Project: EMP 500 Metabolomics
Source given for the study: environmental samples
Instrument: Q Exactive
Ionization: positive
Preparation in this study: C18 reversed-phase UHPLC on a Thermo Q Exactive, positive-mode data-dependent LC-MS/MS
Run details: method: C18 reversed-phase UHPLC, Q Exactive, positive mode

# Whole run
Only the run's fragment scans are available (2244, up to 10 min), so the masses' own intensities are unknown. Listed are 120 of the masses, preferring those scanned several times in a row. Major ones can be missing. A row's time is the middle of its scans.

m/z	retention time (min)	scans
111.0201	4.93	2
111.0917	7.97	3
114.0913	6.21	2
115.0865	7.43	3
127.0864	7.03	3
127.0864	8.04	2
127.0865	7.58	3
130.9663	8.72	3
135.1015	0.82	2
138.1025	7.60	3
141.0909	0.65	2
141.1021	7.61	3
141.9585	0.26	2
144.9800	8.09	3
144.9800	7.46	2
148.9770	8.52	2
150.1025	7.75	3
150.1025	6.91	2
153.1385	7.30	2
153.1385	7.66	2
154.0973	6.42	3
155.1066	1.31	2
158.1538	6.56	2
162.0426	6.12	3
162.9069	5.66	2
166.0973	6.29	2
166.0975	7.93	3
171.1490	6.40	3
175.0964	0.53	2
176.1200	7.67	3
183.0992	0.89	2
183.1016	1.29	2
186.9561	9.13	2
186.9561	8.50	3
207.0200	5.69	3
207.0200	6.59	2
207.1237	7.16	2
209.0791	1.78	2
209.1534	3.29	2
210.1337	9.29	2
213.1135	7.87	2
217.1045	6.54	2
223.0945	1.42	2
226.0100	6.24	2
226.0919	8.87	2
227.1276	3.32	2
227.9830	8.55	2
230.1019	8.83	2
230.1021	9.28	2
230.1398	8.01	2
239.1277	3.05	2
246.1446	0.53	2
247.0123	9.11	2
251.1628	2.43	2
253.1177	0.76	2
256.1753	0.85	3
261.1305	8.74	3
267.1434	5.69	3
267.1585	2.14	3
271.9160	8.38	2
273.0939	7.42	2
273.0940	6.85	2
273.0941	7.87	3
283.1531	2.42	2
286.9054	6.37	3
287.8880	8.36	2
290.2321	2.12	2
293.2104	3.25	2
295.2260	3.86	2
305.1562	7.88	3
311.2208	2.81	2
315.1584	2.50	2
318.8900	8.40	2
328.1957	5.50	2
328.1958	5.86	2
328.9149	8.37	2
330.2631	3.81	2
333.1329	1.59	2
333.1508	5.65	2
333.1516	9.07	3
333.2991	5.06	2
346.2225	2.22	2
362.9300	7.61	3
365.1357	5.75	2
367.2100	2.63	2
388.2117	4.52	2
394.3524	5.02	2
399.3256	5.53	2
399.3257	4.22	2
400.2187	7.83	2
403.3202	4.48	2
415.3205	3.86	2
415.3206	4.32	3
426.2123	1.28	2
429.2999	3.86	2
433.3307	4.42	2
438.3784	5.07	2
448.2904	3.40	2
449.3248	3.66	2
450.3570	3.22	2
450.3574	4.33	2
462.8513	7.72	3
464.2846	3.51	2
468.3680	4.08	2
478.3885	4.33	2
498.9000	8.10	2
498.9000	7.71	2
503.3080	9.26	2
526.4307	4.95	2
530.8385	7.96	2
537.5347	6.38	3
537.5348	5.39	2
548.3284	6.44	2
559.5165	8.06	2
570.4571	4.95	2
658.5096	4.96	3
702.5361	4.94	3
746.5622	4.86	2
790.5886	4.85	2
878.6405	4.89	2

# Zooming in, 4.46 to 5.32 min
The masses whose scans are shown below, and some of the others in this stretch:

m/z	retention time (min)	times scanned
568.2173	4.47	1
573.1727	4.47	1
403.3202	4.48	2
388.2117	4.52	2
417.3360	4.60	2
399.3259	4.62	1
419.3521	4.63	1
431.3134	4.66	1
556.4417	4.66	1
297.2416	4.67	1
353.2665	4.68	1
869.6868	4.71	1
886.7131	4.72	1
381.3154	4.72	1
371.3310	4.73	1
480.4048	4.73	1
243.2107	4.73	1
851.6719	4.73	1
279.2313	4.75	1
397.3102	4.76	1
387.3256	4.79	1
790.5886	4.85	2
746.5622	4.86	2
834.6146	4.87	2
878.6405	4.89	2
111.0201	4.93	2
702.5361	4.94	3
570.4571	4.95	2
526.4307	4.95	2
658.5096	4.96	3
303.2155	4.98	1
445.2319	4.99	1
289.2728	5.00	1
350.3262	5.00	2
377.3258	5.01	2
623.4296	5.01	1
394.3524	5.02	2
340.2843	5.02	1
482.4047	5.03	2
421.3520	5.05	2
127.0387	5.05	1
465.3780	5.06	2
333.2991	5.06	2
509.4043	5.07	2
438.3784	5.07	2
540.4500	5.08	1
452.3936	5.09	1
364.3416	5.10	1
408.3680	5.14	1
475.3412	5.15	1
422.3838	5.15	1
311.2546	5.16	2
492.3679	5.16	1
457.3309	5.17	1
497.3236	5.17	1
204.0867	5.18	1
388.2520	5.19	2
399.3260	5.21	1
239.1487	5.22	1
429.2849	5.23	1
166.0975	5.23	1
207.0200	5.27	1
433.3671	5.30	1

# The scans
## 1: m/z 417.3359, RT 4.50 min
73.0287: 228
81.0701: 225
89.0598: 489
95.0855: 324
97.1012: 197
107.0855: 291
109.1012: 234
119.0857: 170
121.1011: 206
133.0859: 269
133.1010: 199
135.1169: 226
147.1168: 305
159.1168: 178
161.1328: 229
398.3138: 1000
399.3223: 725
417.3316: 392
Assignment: Ion C27H45O3+, likely [M+H]+ of C27H44O3; structure open.
Assigned peaks: 73.0287 C3H5O2+ | 81.0701 C6H9+ | 95.0855 C7H11+ | 97.1012 C7H13+ | 107.0855 C8H11+ | 109.1012 C8H13+ | 119.0857 C9H11+ | 121.1011 C9H13+ | 133.1010 C10H13+ | 135.1169 C10H15+ | 147.1168 C11H15+ | 159.1168 C12H15+ | 161.1328 C12H17+ | 417.3316 C27H45O3+ precursor

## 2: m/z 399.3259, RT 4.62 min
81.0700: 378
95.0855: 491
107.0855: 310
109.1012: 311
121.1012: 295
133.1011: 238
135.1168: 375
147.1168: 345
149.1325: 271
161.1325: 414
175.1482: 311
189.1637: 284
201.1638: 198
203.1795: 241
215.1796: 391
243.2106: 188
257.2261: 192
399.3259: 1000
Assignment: Elutes with scan 1, and together they fit one molecule, C27H44O3, as [M+H]+ there and [M+H-H2O]+ here. So this ion is probably C27H43O2+.
Assigned peaks: 81.0700 C6H9+ | 95.0855 C7H11+ | 107.0855 C8H11+ | 109.1012 C8H13+ | 121.1012 C9H13+ | 133.1011 C10H13+ | 135.1168 C10H15+ | 147.1168 C11H15+ | 149.1325 C11H17+ | 161.1325 C12H17+ | 175.1482 C13H19+ | 189.1637 C14H21+ | 201.1638 C15H21+ loss of C12H22O2 | 203.1795 C15H23+ loss of C12H20O2 | 215.1796 C16H23+ loss of C11H20O2 | 243.2106 C18H27+ loss of C9H16O2 | 257.2261 C19H29+ loss of C8H14O2 | 399.3259 C27H43O2+ precursor

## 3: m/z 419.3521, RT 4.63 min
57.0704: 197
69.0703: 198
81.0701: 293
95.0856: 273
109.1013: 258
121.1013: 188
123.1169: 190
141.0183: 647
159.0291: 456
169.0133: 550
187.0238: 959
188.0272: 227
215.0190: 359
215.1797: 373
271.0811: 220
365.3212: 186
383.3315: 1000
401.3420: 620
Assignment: Composition C27H47O3+; not identified further. Class: Steroids and steroid derivatives.
Chance of each structure for C27H46O3 [M+H]+: 0.25 20,22-dihydroxycholesterol, CC(C)CCC(O)C(C)(O)C1CCC2C3CC=C4CC(O)CCC4(C)C3CCC21C | 0.15 cholest-5-ene-3beta,7alpha,26-triol, CC(CO)CCCC(C)C1CCC2C3C(O)C=C4CC(O)CCC4(C)C3CCC12C | 0.10 cholestan-6-oxo-3,5-diol (LMST01010126), CC(C)CCCC(C)C1CCC2C3CC(=O)C4(O)CC(O)CCC4(C)C3CCC12C | 0.50 none of these
Assigned peaks: 57.0704 C4H9+ | 69.0703 C5H9+ | 81.0701 C6H9+ | 95.0856 C7H11+ | 109.1013 C8H13+ | 121.1013 C9H13+ | 123.1169 C9H15+ | 215.1797 C16H23+ | 365.3212 C27H41+ loss of 3 H2O | 383.3315 C27H43O+ loss of 2 H2O | 401.3420 C27H45O2+ loss of H2O

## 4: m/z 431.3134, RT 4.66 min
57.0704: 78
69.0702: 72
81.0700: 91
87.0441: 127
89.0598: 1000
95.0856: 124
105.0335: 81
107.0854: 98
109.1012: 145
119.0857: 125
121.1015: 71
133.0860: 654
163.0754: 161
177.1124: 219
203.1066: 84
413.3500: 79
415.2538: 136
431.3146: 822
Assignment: Composition C27H43O4+; not identified further.
Assigned peaks: 57.0704 C4H9+ | 69.0702 C5H9+ | 81.0700 C6H9+ | 87.0441 C4H7O2+ | 95.0856 C7H11+ | 105.0335 C7H5O+ | 107.0854 C8H11+ | 109.1012 C8H13+ | 119.0857 C9H11+ | 121.1015 C9H13+ | 163.0754 C10H11O2+ | 203.1066 C13H15O2+ | 431.3146 C27H43O4+ precursor

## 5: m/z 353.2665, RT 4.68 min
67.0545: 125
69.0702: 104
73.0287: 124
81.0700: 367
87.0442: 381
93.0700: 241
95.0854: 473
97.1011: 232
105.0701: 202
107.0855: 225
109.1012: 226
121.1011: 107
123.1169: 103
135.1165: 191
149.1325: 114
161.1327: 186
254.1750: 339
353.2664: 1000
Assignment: [M+H]+ of C21H36O4. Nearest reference: MG 18:3; the fit is partial. Double-bond position and branching are not determined. (monoacylglycerol).
Assigned peaks: 67.0545 C5H7+ | 69.0702 C5H9+ | 81.0700 C6H9+ | 93.0700 C7H9+ | 95.0854 C7H11+ | 97.1011 C7H13+ | 105.0701 C8H9+ | 107.0855 C8H11+ | 109.1012 C8H13+ | 121.1011 C9H13+ | 123.1169 C9H15+ | 135.1165 C10H15+ | 149.1325 C11H17+ | 161.1327 C12H17+ loss of C9H20O4 | 353.2664 C21H37O4+ precursor

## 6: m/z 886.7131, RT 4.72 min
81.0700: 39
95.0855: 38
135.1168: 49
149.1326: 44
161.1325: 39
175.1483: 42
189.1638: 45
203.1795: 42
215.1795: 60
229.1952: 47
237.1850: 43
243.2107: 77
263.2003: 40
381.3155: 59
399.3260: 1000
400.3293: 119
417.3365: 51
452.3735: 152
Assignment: Ion C54H96NO8+, likely [2M+NH4]+ of C27H46O4; structure open. Class: Steroids and steroid derivatives. Another ion of the same compound would help confirm this.
Assigned peaks: 135.1168 C10H15+ | 149.1326 C11H17+ | 175.1483 C13H19+ | 189.1638 C14H21+ | 203.1795 C15H23+ | 215.1795 C16H23+ | 229.1952 C17H25+ | 237.1850 C15H25O2+ | 243.2107 C18H27+ | 263.2003 C17H27O2+ | 381.3155 C27H41O+ | 399.3260 C27H43O2+ | 417.3365 C27H45O3+ | 452.3735 C27H50NO4+

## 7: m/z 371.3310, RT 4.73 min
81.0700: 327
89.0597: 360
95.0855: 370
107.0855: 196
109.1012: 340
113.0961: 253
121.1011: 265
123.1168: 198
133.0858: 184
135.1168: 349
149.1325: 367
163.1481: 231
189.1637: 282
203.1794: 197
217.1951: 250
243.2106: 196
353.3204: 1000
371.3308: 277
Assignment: Composition C26H43O+; not identified further. Class: Steroids and steroid derivatives.
Chance of each structure for C26H42O [M+H]+: 0.09 CC(=O)C=CCC(C)C1CCC2C3CCC4CCCCC4(C)C3CCC12C | 0.08 C=CC(=O)CCC(C)C1CCC2C3CCC4CCCCC4(C)C3CCC12C (in silico) | 0.83 none of these
Assigned peaks: 81.0700 C6H9+ | 95.0855 C7H11+ | 107.0855 C8H11+ | 109.1012 C8H13+ | 113.0961 C7H13O+ | 121.1011 C9H13+ | 123.1168 C9H15+ | 135.1168 C10H15+ | 149.1325 C11H17+ | 163.1481 C12H19+ | 189.1637 C14H21+ loss of C12H22O | 203.1794 C15H23+ loss of C11H20O | 217.1951 C16H25+ loss of C10H18O | 243.2106 C18H27+ loss of C8H16O | 353.3204 C26H41+ loss of H2O | 371.3308 C26H43O+ precursor

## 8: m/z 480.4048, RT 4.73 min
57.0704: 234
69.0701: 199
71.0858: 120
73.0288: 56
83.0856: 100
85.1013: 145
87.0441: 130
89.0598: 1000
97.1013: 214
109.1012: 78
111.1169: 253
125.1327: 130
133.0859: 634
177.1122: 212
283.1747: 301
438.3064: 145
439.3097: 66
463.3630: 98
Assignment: Tentative composition C29H54NO4+. This spectrum alone may not be enough to confirm it.
Assigned peaks: 57.0704 C4H9+ | 69.0701 C5H9+ | 71.0858 C5H11+ | 73.0288 C3H5O2+ | 83.0856 C6H11+ | 85.1013 C6H13+ | 87.0441 C4H7O2+ | 97.1013 C7H13+ | 109.1012 C8H13+ | 111.1169 C8H15+ | 125.1327 C9H17+

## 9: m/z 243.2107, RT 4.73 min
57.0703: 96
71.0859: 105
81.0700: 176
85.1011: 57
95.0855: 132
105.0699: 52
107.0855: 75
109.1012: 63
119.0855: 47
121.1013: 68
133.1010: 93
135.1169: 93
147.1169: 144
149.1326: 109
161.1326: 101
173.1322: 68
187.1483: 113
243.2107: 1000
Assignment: Composition C18H27+; not identified further.
Assigned peaks: 57.0703 C4H9+ loss of C14H18 | 71.0859 C5H11+ loss of C13H16 | 81.0700 C6H9+ loss of C12H18 | 85.1011 C6H13+ loss of C12H14 | 95.0855 C7H11+ loss of C11H16 | 105.0699 C8H9+ loss of C10H18 | 107.0855 C8H11+ loss of C10H16 | 109.1012 C8H13+ loss of C10H14 | 119.0855 C9H11+ loss of C9H16 | 121.1013 C9H13+ loss of C9H14 | 133.1010 C10H13+ loss of C8H14 | 135.1169 C10H15+ loss of C8H12 | 147.1169 C11H15+ loss of C7H12 | 149.1326 C11H17+ loss of C7H10 | 161.1326 C12H17+ loss of C6H10 | 173.1322 C13H17+ loss of C5H10 | 187.1483 C14H19+ loss of C4H8 | 243.2107 C18H27+ precursor

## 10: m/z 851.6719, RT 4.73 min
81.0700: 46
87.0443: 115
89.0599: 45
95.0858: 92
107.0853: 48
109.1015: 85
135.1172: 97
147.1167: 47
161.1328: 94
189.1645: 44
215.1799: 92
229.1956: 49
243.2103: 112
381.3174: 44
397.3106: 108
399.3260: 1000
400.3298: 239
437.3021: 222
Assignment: Fragments with one fitting formula: 161.1328 C12H17+, 135.1172 C10H15+, 109.1015 C8H13+, 95.0858 C7H11+, 87.0443 C4H7O2+. No formula scored well. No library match.

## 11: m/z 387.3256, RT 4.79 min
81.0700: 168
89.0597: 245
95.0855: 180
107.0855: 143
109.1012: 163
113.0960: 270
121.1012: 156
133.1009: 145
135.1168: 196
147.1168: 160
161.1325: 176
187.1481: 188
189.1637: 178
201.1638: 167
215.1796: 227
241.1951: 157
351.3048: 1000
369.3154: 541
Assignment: Composition C26H43O2+; not identified further. Class: Steroids and steroid derivatives.
Chance of each structure for C26H42O2 [M+H]+: 0.08 CC(=O)CCCC(C)C1CCC2C3CC=C4CC(O)CCC4(C)C3CCC12C | 0.06 CCC(=O)CCC(C)C1CCC2C3CC=C4CC(O)CCC4(C)C3CCC12C | 0.86 none of these
Assigned peaks: 81.0700 C6H9+ | 95.0855 C7H11+ | 107.0855 C8H11+ | 109.1012 C8H13+ | 113.0960 C7H13O+ | 121.1012 C9H13+ | 133.1009 C10H13+ | 135.1168 C10H15+ | 147.1168 C11H15+ | 161.1325 C12H17+ | 187.1481 C14H19+ | 189.1637 C14H21+ loss of C12H22O2 | 201.1638 C15H21+ loss of C11H22O2 | 215.1796 C16H23+ loss of C10H20O2 | 241.1951 C18H25+ loss of C8H18O2 | 351.3048 C26H39+ loss of 2 H2O | 369.3154 C26H41O+ loss of H2O

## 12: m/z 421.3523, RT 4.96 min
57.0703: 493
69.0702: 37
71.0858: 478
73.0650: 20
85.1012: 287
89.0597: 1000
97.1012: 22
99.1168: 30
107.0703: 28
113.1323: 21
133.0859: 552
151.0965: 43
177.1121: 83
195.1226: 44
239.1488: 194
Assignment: Ion C23H49O6+, likely [M+H]+ of C23H48O6; structure open. Class: Organooxygen compounds.
Chance of each structure for C23H48O6 [M+H]+: 0.48 2-[2-[2-[2-(2-tridecoxyethoxy)ethoxy]ethoxy]ethoxy]ethanol, CCCCCCCCCCCCCOCCOCCOCCOCCOCCO | 0.52 none of these
Assigned peaks: 57.0703 C4H9+ | 71.0858 C5H11+ | 85.1012 C6H13+ | 151.0965 C6H15O4+ | 195.1226 C8H19O5+ | 239.1488 C10H23O6+ loss of C13H26

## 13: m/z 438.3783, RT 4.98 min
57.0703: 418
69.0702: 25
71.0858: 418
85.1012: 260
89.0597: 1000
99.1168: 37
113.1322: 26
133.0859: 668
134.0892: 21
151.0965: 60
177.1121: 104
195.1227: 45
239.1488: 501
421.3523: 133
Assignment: Appears at about the same time as scan 12, and together they fit one molecule, C23H48O6, as [M+H]+ there and [M+NH4]+ here. The ion is then C23H52NO6+.
Assigned peaks: 57.0703 C4H9+ | 71.0858 C5H11+ | 85.1012 C6H13+ | 151.0965 C6H15O4+ | 195.1227 C8H19O5+ | 239.1488 C10H23O6+ loss of C13H29N | 421.3523 C23H49O6+ loss of NH3

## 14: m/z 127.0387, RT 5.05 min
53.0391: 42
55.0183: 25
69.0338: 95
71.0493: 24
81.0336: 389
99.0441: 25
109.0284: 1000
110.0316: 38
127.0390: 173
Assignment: Composition C6H7O3+; not identified further.
Assigned peaks: 53.0391 C4H5+ loss of C2H2O3 | 69.0338 C4H5O+ loss of C2H2O2 | 81.0336 C5H5O+ loss of CH2O2 | 109.0284 C6H5O2+ loss of H2O | 127.0390 C6H7O3+ precursor

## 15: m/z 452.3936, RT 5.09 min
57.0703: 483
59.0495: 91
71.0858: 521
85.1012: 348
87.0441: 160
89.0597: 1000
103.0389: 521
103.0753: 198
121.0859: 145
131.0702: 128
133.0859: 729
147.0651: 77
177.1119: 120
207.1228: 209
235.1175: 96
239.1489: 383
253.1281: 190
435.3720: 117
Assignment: Ion C24H54NO6+, likely [M+NH4]+ of C24H50O6; structure open.
Chance of each structure for C24H50O6 [M+NH4]+: 0.49 CCCCCCCCCCCCCCOCCOCCOCCOCCOCCO | 0.51 none of these
Assigned peaks: 57.0703 C4H9+ | 59.0495 C3H7O+ | 71.0858 C5H11+ | 85.1012 C6H13+ | 87.0441 C4H7O2+ | 103.0389 C4H7O3+ | 103.0753 C5H11O2+ | 121.0859 C5H13O3+ | 131.0702 C6H11O3+ | 147.0651 C6H11O4+ | 207.1228 C9H19O5+ | 239.1489 C10H23O6+

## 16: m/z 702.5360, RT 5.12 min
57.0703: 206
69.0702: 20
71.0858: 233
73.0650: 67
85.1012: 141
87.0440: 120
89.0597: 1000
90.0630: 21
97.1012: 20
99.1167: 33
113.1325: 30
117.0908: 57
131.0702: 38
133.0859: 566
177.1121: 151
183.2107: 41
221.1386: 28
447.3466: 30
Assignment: Ion C35H76NO12+, likely [M+NH4]+ of C35H72O12; structure open. Class: Organooxygen compounds.
Assigned peaks: 57.0703 C4H9+ | 71.0858 C5H11+ | 73.0650 C4H9O+ | 85.1012 C6H13+ | 87.0440 C4H7O2+ | 89.0597 C4H9O2+ | 117.0908 C6H13O2+ | 133.0859 C6H13O3+ | 177.1121 C8H17O4+ | 183.2107 C13H27+

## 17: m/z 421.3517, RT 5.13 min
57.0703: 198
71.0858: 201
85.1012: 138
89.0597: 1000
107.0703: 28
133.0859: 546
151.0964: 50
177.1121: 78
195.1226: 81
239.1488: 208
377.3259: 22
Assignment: Ion C23H49O6+, likely [M+H]+ of C23H48O6; structure open. Class: Organooxygen compounds.
Chance of each structure for C23H48O6 [M+H]+: 0.48 2-[2-[2-[2-(2-tridecoxyethoxy)ethoxy]ethoxy]ethoxy]ethanol, CCCCCCCCCCCCCOCCOCCOCCOCCOCCO | 0.52 none of these
Assigned peaks: 57.0703 C4H9+ | 71.0858 C5H11+ | 85.1012 C6H13+ | 151.0964 C6H15O4+ | 195.1226 C8H19O5+ | 239.1488 C10H23O6+ loss of C13H26

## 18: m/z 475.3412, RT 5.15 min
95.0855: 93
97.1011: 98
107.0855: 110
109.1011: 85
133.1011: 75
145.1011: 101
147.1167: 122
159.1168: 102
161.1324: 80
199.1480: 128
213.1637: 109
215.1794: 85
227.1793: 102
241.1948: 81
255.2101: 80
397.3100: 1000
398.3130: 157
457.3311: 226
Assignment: Composition C29H47O5+; not identified further. Class: Steroids and steroid derivatives.
Assigned peaks: 95.0855 C7H11+ | 97.1011 C7H13+ | 107.0855 C8H11+ | 109.1011 C8H13+ | 133.1011 C10H13+ | 145.1011 C11H13+ | 147.1167 C11H15+ | 159.1168 C12H15+ | 161.1324 C12H17+ | 199.1480 C15H19+ | 213.1637 C16H21+ | 215.1794 C16H23+ | 227.1793 C17H23+ | 241.1948 C18H25+ | 255.2101 C19H27+ | 397.3100 C27H41O2+ loss of C2H6O3 | 457.3311 C29H45O4+ loss of H2O

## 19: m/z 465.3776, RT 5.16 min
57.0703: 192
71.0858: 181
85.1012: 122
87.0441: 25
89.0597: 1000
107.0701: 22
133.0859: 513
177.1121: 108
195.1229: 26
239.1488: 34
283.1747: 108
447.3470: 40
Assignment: Ion C25H53O7+, likely [M+H]+ of C25H52O7; structure open. Class: Organooxygen compounds.
Assigned peaks: 57.0703 C4H9+ | 71.0858 C5H11+ | 85.1012 C6H13+ | 283.1747 C12H27O7+ loss of C13H26

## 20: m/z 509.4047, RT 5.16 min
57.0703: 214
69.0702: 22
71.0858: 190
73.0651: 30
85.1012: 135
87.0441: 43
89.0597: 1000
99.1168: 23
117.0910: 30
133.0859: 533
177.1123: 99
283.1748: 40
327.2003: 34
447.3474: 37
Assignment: Ion C27H57O8+, likely [M+H]+ of C27H56O8; structure open. Class: Organooxygen compounds.
Assigned peaks: 57.0703 C4H9+ | 71.0858 C5H11+ | 85.1012 C6H13+ | 87.0441 C4H7O2+ | 283.1748 C12H27O7+

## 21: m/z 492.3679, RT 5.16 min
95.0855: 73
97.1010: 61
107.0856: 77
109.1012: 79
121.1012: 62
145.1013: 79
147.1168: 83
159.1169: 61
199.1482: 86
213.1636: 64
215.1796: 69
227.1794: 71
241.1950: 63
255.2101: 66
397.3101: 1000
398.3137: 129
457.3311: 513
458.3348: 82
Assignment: Ion C29H50NO5+, likely [M+NH4]+ of C29H46O5; structure open. Class: Steroids and steroid derivatives.
Assigned peaks: 95.0855 C7H11+ | 97.1010 C7H13+ | 107.0856 C8H11+ | 109.1012 C8H13+ | 121.1012 C9H13+ | 145.1013 C11H13+ | 147.1168 C11H15+ | 159.1169 C12H15+ | 199.1482 C15H19+ | 213.1636 C16H21+ | 215.1796 C16H23+ | 227.1794 C17H23+ | 241.1950 C18H25+ | 255.2101 C19H27+ | 397.3101 C27H41O2+ | 457.3311 C29H45O4+ loss of H2O + NH3

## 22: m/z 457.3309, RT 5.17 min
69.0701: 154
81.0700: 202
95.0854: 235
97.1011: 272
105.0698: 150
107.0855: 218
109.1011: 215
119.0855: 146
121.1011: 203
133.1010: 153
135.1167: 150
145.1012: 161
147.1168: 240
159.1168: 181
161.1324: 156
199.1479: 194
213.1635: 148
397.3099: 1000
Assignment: Comes out with scan 21, and the two masses fit one molecule, C29H46O5, as [M+NH4]+ there and [M+H-H2O]+ here. The ion is then C29H45O4+.
Assigned peaks: 69.0701 C5H9+ | 81.0700 C6H9+ | 95.0854 C7H11+ | 97.1011 C7H13+ | 105.0698 C8H9+ | 107.0855 C8H11+ | 109.1011 C8H13+ | 119.0855 C9H11+ | 121.1011 C9H13+ | 133.1010 C10H13+ | 135.1167 C10H15+ | 145.1012 C11H13+ | 147.1168 C11H15+ | 159.1168 C12H15+ | 161.1324 C12H17+ | 199.1479 C15H19+ | 213.1635 C16H21+ | 397.3099 C27H41O2+ loss of C2H4O2

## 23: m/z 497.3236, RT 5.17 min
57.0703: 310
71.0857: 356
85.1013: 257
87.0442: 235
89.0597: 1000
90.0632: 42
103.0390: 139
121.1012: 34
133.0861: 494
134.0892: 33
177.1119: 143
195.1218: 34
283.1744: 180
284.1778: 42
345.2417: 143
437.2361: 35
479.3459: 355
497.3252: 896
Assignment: Comes out with scan 21, and the two masses fit one molecule, C29H46O5, as [M+NH4]+ there and [M+Na]+ here. That would make the ion C29H46NaO5+.
Assigned peaks: 57.0703 C4H9+ | 71.0857 C5H11+ | 85.1013 C6H13+ | 87.0442 C4H7O2+ | 103.0390 C4H7O3+ | 497.3252 C29H46NaO5+ precursor

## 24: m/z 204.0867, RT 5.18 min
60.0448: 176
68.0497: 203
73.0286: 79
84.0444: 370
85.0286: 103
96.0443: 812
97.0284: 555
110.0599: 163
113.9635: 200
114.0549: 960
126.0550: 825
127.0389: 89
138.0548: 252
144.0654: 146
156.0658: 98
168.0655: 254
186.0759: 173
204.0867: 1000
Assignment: Composition C8H14NO5+; not identified further. Class: Organooxygen compounds.
Assigned peaks: 60.0448 C2H6NO+ loss of C6H8O4 | 68.0497 C4H6N+ loss of C4H8O5 | 73.0286 C3H5O2+ loss of C5H9NO3 | 84.0444 C4H6NO+ loss of C4H8O4 | 85.0286 C4H5O2+ loss of C4H9NO3 | 96.0443 C5H6NO+ loss of C3H8O4 | 97.0284 C5H5O2+ loss of C3H9NO3 | 110.0599 C6H8NO+ loss of C2H6O4 | 114.0549 C5H8NO2+ loss of C3H6O3 | 126.0550 C6H8NO2+ loss of C2H6O3 | 127.0389 C6H7O3+ loss of C2H7NO2 | 138.0548 C7H8NO2+ | 144.0654 C6H10NO3+ loss of C2H4O2 | 156.0658 C7H10NO3+ loss of CH4O2 | 168.0655 C8H10NO3+ loss of 2 H2O | 186.0759 C8H12NO4+ loss of H2O | 204.0867 C8H14NO5+ precursor

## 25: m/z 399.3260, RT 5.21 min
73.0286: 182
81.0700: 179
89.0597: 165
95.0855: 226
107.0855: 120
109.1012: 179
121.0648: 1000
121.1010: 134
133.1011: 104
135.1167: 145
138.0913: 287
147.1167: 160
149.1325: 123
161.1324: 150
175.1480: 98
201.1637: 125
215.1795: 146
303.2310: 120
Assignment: Composition C27H43O2+; not identified further. Class: Steroids and steroid derivatives.
Assigned peaks: 73.0286 C3H5O2+ | 81.0700 C6H9+ | 95.0855 C7H11+ | 107.0855 C8H11+ | 109.1012 C8H13+ | 121.0648 C8H9O+ | 121.1010 C9H13+ | 133.1011 C10H13+ | 135.1167 C10H15+ | 147.1167 C11H15+ | 149.1325 C11H17+ | 161.1324 C12H17+ | 175.1480 C13H19+ | 201.1637 C15H21+ loss of C12H22O2 | 215.1795 C16H23+ loss of C11H20O2 | 303.2310 C20H31O2+ loss of C7H12

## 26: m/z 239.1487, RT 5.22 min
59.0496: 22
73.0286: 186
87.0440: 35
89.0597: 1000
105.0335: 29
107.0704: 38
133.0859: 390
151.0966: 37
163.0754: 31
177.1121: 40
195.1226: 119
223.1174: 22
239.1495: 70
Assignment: Composition C10H23O6+; not identified further. Class: Organooxygen compounds. May be an in-source fragment.
Assigned peaks: 73.0286 C3H5O2+ | 89.0597 C4H9O2+ loss of C6H14O4 | 133.0859 C6H13O3+ loss of C4H10O3 | 195.1226 C8H19O5+ loss of C2H4O | 239.1495 C10H23O6+ precursor

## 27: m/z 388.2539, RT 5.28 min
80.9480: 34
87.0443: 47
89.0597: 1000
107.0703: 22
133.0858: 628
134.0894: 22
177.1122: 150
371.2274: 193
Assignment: Best structure, with high confidence: Octaethylene glycol, OCCOCCOCCOCCOCCOCCOCCOCCO (C16H34O9, [M+NH4]+). Class: Organooxygen compounds.
Chance of each structure for C16H34O9 [M+NH4]+: 0.90 Octaethylene glycol, OCCOCCOCCOCCOCCOCCOCCOCCO | 0.10 none of these
Assigned peaks: 87.0443 C4H7O2+ | 89.0597 C4H9O2+ (*CCOCCO) | 133.0858 C6H13O3+ (*CCOCCOCCO) | 177.1122 C8H17O4+ (*CCOCCOCCOCCO) | 371.2274 C16H35O9+ loss of NH3

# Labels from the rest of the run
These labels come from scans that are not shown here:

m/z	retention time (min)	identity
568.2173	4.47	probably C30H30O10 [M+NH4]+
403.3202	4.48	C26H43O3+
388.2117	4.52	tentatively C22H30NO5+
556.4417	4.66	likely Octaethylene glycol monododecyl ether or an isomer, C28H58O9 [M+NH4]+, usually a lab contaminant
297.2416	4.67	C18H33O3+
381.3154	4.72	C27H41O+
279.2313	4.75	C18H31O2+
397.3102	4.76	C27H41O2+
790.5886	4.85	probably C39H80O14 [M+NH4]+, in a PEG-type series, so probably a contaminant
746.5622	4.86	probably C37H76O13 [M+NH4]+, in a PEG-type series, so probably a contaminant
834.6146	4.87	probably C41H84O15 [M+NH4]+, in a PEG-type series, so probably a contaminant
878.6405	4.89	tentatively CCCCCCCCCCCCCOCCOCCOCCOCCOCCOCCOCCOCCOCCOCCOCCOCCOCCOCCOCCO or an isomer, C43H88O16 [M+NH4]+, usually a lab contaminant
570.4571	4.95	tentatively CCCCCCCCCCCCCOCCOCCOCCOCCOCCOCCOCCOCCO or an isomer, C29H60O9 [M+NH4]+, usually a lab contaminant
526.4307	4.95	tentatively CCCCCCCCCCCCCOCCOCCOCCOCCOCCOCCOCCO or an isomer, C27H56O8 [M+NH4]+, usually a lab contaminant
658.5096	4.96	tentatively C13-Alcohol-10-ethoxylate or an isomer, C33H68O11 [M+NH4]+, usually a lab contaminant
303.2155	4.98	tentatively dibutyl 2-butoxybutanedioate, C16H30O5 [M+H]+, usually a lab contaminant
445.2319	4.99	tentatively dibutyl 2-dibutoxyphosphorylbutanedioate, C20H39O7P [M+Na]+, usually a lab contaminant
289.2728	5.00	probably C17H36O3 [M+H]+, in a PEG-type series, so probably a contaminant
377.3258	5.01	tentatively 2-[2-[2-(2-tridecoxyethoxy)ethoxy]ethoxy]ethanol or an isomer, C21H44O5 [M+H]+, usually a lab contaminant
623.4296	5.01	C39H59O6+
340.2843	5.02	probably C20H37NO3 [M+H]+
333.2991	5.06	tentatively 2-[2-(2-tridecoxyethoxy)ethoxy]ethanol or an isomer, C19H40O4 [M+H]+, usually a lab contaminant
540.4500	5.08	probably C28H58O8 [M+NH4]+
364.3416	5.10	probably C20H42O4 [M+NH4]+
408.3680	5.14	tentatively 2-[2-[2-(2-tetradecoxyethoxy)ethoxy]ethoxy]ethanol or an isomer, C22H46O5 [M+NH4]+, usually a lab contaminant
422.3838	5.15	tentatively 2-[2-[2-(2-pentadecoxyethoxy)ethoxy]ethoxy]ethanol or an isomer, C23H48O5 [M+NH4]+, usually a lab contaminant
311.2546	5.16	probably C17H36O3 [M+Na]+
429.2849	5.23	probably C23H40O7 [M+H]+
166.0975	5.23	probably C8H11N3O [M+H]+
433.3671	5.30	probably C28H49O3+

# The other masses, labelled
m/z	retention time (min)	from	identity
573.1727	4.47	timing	probably [M+Na]+ of the molecule that gives 568.2173 (C30H30O10)
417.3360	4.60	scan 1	probably C27H44O3 [M+H]+
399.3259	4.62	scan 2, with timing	probably [M+H-H2O]+ of the molecule that gives 417.3360 (C27H44O3)
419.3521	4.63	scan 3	C27H47O3+
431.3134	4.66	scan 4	C27H43O4+
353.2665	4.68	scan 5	tentatively MG 18:3 or an isomer, C21H36O4 [M+H]+
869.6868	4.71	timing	probably [2M+H]+ of the molecule that gives 886.7131 (C27H46O4)
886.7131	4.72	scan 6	probably C27H46O4 [2M+NH4]+
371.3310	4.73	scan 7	C26H43O+
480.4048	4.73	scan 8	tentatively C29H54NO4+
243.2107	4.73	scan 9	C18H27+
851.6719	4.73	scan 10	unknown
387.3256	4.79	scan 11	C26H43O2+
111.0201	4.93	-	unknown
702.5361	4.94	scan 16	probably C35H72O12 [M+NH4]+, in a PEG-type series, so probably a contaminant
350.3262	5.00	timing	probably [M+NH4]+ of the molecule that gives 333.2991 (tentatively 2-[2-(2-tridecoxyethoxy)ethoxy]ethanol or an isomer), usually a lab contaminant
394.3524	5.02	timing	probably [M+NH4]+ of the molecule that gives 377.3258 (C21H44O5), usually a lab contaminant
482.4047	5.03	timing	probably [M+NH4]+ of the molecule that gives 465.3780 (C25H52O7), in a PEG-type series, so probably a contaminant
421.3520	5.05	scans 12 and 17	probably C23H48O6 [M+H]+, in a PEG-type series, so probably a contaminant
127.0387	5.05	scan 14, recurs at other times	C6H7O3+ (perhaps background, or a peak's tail)
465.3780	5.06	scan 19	probably C25H52O7 [M+H]+, in a PEG-type series, so probably a contaminant
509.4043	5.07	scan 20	probably C27H56O8 [M+H]+, in a PEG-type series, so probably a contaminant
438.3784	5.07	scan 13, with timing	probably [M+NH4]+ of the molecule that gives 421.3520 (C23H48O6), in a PEG-type series, so probably a contaminant
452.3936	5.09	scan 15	probably C24H50O6 [M+NH4]+
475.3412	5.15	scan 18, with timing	probably [M+H]+ of the molecule that gives 492.3679 (C29H46O5)
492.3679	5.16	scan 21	probably C29H46O5 [M+NH4]+
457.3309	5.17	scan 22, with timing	probably [M+H-H2O]+ of the molecule that gives 492.3679 (C29H46O5)
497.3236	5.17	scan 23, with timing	probably [M+Na]+ of the molecule that gives 492.3679 (C29H46O5)
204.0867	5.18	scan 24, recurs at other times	C8H14NO5+ (perhaps background, or a peak's tail)
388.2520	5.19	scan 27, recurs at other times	Octaethylene glycol, C16H34O9 [M+NH4]+, usually a lab contaminant (perhaps background, or a peak's tail)
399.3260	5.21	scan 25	C27H43O2+
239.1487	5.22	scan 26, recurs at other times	C10H23O6+ (perhaps background, or a peak's tail)
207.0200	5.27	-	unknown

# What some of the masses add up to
- At 4.47 min, 2 masses probably come from one molecule, C30H30O10: 568.2173 [M+NH4]+ and 573.1727 [M+Na]+.
- At 4.60 min, 2 masses probably come from one molecule, C27H44O3: 417.3360 [M+H]+ and 399.3259 [M+H-H2O]+.
- At 4.72 min, 2 masses probably come from one molecule, C27H46O4: 886.7131 [2M+NH4]+ and 869.6868 [2M+H]+.
- At 5.01 min, 2 masses probably come from one molecule, tentatively 2-[2-[2-(2-tridecoxyethoxy)ethoxy]ethoxy]ethanol or an isomer (C21H44O5), usually a lab contaminant: 377.3258 [M+H]+ and 394.3524 [M+NH4]+.
- At 5.05 min, 2 masses probably come from one molecule, C23H48O6, in a PEG-type series, so probably a contaminant: 421.3520 [M+H]+ and 438.3784 [M+NH4]+.
- At 5.06 min, 2 masses probably come from one molecule, C25H52O7, in a PEG-type series, so probably a contaminant: 465.3780 [M+H]+ and 482.4047 [M+NH4]+.
- At 5.06 min, 2 masses probably come from one molecule, tentatively 2-[2-(2-tridecoxyethoxy)ethoxy]ethanol or an isomer (C19H40O4), usually a lab contaminant: 333.2991 [M+H]+ and 350.3262 [M+NH4]+.
- At 5.16 min, 4 masses probably come from one molecule, C29H46O5: 492.3679 [M+NH4]+, 475.3412 [M+H]+, 497.3236 [M+Na]+ and 457.3309 [M+H-H2O]+.